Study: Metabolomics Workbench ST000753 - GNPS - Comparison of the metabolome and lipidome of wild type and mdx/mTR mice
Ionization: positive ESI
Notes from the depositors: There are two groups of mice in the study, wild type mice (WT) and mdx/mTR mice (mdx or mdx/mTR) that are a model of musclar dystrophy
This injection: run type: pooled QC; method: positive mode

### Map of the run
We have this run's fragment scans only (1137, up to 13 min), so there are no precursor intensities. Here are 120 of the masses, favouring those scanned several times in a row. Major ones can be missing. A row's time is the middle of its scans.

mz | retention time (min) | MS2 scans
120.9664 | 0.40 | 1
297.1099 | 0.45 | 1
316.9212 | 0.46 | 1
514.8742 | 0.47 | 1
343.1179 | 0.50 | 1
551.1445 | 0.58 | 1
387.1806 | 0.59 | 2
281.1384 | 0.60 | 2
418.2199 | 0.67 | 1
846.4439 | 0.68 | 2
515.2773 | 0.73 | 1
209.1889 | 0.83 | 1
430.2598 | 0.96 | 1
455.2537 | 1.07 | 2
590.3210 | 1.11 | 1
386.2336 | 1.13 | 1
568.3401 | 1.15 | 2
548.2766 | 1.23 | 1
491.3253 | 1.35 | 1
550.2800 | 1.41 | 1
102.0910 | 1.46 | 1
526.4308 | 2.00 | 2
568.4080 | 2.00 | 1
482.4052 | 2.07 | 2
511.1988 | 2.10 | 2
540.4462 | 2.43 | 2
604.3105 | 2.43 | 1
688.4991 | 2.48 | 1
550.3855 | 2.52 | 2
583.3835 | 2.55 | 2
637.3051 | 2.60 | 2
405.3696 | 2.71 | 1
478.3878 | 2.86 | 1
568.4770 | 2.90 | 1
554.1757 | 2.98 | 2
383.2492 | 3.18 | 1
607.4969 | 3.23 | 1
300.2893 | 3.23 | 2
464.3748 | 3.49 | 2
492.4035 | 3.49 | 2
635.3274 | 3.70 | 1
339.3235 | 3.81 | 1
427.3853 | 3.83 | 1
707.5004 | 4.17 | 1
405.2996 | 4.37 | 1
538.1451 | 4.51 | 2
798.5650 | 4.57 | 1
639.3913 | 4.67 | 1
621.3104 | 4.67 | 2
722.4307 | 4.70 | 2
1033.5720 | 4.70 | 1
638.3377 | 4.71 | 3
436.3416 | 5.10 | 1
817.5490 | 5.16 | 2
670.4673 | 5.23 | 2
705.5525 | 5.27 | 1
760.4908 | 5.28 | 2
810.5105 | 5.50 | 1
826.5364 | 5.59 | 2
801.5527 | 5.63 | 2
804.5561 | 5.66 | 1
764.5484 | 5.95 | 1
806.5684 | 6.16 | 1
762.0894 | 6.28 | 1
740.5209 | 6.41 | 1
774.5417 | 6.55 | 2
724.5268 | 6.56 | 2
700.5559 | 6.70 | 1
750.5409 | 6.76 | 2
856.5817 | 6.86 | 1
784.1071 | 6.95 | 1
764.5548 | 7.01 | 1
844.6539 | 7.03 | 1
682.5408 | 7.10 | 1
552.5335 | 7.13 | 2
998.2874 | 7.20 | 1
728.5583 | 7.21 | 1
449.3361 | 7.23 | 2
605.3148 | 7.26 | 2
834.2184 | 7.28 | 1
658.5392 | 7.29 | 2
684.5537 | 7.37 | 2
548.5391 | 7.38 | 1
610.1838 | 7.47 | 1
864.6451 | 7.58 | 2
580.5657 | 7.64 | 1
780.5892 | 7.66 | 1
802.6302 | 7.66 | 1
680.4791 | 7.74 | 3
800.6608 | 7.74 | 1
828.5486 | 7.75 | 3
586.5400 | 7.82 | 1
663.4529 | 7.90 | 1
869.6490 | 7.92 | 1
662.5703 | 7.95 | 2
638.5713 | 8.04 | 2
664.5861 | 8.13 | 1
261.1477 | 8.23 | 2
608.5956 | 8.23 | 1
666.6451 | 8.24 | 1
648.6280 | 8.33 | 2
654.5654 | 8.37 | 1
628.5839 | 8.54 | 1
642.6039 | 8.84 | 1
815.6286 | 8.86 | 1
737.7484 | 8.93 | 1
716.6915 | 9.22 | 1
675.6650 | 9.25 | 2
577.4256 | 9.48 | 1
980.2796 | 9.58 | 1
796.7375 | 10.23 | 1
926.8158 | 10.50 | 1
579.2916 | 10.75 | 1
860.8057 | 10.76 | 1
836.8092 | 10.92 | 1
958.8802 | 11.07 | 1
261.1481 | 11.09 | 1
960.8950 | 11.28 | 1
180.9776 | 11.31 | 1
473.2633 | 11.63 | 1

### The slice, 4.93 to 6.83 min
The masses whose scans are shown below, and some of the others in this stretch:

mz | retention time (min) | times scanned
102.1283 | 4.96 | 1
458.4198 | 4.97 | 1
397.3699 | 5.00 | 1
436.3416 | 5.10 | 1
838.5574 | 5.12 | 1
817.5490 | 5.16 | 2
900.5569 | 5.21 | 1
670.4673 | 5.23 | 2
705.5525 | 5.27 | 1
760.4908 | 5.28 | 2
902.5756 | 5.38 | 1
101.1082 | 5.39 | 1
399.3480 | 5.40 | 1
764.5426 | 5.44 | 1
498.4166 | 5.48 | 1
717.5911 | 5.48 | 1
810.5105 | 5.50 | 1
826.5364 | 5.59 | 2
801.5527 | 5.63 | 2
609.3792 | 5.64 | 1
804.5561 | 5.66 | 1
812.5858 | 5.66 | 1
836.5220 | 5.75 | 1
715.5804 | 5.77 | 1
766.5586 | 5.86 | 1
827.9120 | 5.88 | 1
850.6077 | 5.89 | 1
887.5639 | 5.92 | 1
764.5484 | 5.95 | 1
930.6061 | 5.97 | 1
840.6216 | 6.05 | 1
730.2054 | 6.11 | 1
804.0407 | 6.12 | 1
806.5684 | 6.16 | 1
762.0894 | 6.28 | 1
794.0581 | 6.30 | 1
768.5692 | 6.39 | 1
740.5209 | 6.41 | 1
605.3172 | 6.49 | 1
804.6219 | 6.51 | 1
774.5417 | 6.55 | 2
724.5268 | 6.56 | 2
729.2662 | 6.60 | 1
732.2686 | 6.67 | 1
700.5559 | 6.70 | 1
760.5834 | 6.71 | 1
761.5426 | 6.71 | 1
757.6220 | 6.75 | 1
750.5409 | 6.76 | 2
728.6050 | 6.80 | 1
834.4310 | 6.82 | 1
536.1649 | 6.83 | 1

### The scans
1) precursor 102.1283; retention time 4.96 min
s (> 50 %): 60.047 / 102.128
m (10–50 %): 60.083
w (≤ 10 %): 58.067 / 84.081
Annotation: Tentative composition C6H16N+.

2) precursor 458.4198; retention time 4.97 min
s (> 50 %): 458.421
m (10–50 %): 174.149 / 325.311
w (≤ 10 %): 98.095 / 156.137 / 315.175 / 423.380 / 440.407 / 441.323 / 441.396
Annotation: The ion is C27H56NO4+. Likely class: Fatty Acyls.
Fragment ions: 174.149 C9H20NO2+ | 325.311 C21H41O2+ | 440.407 C27H54NO3+ | 441.396 C27H53O4+ | 458.421 C27H56NO4+ precursor

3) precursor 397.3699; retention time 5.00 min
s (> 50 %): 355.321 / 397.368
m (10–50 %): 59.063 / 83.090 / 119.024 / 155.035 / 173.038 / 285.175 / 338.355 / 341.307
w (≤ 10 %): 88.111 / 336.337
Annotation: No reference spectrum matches. No confident formula. Neutral losses: C3H6 to 355.321, C4H8 to 341.307. Fragments with one fitting formula: 88.111 C5H14N+.

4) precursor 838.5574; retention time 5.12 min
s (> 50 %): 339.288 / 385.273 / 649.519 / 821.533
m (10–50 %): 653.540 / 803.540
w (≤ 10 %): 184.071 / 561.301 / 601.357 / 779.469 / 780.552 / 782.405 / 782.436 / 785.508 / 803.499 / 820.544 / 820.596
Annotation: PG 40:7, C46H77O10P, [M+NH4]+; phosphatidylglycerol (or its isomer BMP) by its class-specific fragments. Only the total of carbons and double bonds is known.
Fragment ions: 339.288 C21H39O3+ | 780.552 C44H79NO8P+ | 785.508 C46H74O8P+ | 820.544 C46H79NO9P+ | 821.533 C46H78O10P+

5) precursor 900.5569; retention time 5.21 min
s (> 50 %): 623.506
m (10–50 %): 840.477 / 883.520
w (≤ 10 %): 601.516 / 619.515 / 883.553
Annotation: The ion is C47H83NO13P+.
Fragment ions: 840.477 C44H73O13P+•

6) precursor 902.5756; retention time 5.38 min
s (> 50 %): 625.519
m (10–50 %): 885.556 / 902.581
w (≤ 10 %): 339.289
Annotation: Fragments are those of a phosphatidylinositol. Mass fits PI 38:5, C47H81O13P, as [M+NH4]+.

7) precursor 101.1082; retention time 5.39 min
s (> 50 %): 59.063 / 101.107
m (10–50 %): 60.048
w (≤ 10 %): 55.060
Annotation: C5H13N2+; most likely C5H12N2 as [M+H]+. No structure assigned.

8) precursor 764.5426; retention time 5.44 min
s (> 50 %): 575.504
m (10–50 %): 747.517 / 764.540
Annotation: C40H79NO10P+; most likely C40H75O10P as [M+NH4]+. No structure assigned.
Fragment ions: 575.504 C37H67O4+ | 747.517 C40H76O10P+ | 764.540 C40H79NO10P+ precursor

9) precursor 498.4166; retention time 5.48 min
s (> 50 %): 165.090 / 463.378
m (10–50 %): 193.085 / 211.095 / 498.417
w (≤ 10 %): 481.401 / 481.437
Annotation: C29H56NO5+; most likely C29H52O5 as [M+NH4]+. No structure assigned.
Fragment ions: 193.085 C11H13O3+ | 211.095 C11H15O4+ | 463.378 C29H51O4+ | 498.417 C29H56NO5+ precursor

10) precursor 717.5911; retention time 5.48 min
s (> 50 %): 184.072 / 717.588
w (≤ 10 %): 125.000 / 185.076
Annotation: The ion is C40H82N2O6P+.

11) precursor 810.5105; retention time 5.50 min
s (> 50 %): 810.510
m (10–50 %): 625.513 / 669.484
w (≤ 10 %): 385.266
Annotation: [M+H]+ of PE 42:11, C47H72NO8P (rule-based lipid annotation).

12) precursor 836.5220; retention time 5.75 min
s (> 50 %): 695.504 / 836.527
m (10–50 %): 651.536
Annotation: phosphatidylethanolamine; PE 44:12; C49H74NO8P; [M+H]+.
Fragment ions: 651.536 C43H71O4+ | 695.504 C47H67O4+ | 836.527 C49H75NO8P+ precursor

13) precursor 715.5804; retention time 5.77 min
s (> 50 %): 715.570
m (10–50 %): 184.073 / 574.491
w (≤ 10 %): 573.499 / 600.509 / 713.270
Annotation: Tentative composition C40H80N2O6P+.
Fragment ions: 184.073 C5H15NO4P+ | 573.499 C34H70O4P+ | 600.509 C35H71NO4P+ | 715.570 C40H80N2O6P+ precursor

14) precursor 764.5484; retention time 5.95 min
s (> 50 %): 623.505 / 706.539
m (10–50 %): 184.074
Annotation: Tentatively the lipid PS 34:0 (C40H78NO10P, [M+H]+). This scan alone may not settle the call.
Fragment ions: 184.074 C5H15NO4P+ | 706.539 C38H77NO8P+

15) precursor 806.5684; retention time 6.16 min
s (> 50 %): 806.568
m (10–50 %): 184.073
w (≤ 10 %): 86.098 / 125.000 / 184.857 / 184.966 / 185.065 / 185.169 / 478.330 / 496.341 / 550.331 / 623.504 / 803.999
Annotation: [M+H]+ of PC 38:6, C46H80NO8P (rule-based lipid annotation).
Fragment ions: 125.000 C2H6O4P+ | 184.073 C5H15NO4P+ | 550.331 C30H49NO6P+ | 806.568 C46H81NO8P+ precursor

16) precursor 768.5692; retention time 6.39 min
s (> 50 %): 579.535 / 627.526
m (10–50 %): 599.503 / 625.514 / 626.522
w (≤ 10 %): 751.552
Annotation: The ion is C40H83NO10P+.

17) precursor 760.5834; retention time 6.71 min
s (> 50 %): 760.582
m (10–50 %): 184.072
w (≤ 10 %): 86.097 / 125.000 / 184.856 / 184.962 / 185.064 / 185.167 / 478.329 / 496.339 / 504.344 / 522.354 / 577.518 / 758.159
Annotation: PC 34:1, C42H82NO8P, [M+H]+; phosphatidylcholine by its class-specific fragments.
Fragment ions: 86.097 C5H12N+ | 125.000 C2H6O4P+ | 496.339 C24H51NO7P+ | 504.344 C26H51NO6P+ | 577.518 C37H69O4+ | 760.582 C42H83NO8P+ precursor

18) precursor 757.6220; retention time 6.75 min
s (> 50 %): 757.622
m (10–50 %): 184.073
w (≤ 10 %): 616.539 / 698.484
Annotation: SM 38:2;O2, C43H85N2O6P, [M+H]+; sphingomyelin by its class-specific fragments. Only the total of carbons and double bonds is known.
Fragment ions: 184.073 C5H15NO4P+ | 757.622 C43H86N2O6P+ precursor

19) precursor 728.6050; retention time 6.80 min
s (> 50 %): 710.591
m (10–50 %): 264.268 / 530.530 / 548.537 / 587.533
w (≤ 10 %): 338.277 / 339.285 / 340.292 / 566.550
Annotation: C42H82NO8+; most likely C42H81NO8 as [M+H]+. No structure assigned.
Fragment ions: 264.268 C18H34N+ | 530.530 C36H68NO+ | 548.537 C36H70NO2+ | 566.550 C36H72NO3+ | 710.591 C42H80NO7+

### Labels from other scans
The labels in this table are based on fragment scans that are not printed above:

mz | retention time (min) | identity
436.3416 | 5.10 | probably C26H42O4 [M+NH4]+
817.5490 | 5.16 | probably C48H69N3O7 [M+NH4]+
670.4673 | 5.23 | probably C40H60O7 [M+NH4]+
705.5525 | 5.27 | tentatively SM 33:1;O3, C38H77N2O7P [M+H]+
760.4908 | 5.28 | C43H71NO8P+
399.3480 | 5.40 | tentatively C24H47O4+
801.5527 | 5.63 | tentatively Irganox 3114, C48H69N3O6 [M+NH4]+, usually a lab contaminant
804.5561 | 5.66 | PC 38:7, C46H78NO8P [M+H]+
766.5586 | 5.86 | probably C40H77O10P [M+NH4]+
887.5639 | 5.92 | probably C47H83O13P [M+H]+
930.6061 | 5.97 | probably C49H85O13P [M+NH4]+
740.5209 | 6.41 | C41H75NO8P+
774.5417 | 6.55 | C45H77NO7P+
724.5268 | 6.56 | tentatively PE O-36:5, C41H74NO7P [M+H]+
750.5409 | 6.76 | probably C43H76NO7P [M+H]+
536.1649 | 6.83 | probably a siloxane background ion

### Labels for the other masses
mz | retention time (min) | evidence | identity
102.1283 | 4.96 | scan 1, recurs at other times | tentatively C6H16N+ (perhaps background, or a peak's tail)
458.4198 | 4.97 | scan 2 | C27H56NO4+
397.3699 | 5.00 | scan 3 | no label
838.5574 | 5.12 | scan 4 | PG 40:7 or its isomer BMP, C46H77O10P [M+NH4]+
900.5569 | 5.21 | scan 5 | C47H83NO13P+
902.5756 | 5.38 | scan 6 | PI 38:5, C47H81O13P [M+NH4]+
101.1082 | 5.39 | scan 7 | probably C5H12N2 [M+H]+
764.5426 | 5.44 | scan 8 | probably C40H75O10P [M+NH4]+
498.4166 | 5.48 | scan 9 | probably C29H52O5 [M+NH4]+
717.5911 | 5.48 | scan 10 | probably C40H82N2O6P+
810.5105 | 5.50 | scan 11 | PE 42:11, C47H72NO8P [M+H]+
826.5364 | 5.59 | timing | probably [M+Na]+ of the molecule that gives 804.5561 (PC 38:7)
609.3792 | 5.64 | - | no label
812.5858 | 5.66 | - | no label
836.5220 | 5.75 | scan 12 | PE 44:12, C49H74NO8P [M+H]+
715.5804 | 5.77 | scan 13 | tentatively C40H80N2O6P+
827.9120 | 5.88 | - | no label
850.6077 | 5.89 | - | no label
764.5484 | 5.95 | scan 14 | tentatively PS 34:0, C40H78NO10P [M+H]+
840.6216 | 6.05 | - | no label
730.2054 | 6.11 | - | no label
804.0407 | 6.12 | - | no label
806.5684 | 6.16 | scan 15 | PC 38:6, C46H80NO8P [M+H]+
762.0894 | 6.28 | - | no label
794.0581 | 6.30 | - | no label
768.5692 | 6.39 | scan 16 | probably C40H83NO10P+
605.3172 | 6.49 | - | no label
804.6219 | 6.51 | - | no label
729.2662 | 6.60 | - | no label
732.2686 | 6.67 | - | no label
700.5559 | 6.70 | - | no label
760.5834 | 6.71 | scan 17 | PC 34:1, C42H82NO8P [M+H]+
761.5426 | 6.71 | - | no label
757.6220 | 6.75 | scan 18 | SM 38:2;O2, C43H85N2O6P [M+H]+
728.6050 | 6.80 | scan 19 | probably C42H81NO8 [M+H]+
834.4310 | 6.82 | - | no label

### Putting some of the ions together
- At 5.66 min, 2 masses probably come from one molecule, PC 38:7 (C46H78NO8P): 804.5561 [M+H]+ and 826.5364 [M+Na]+.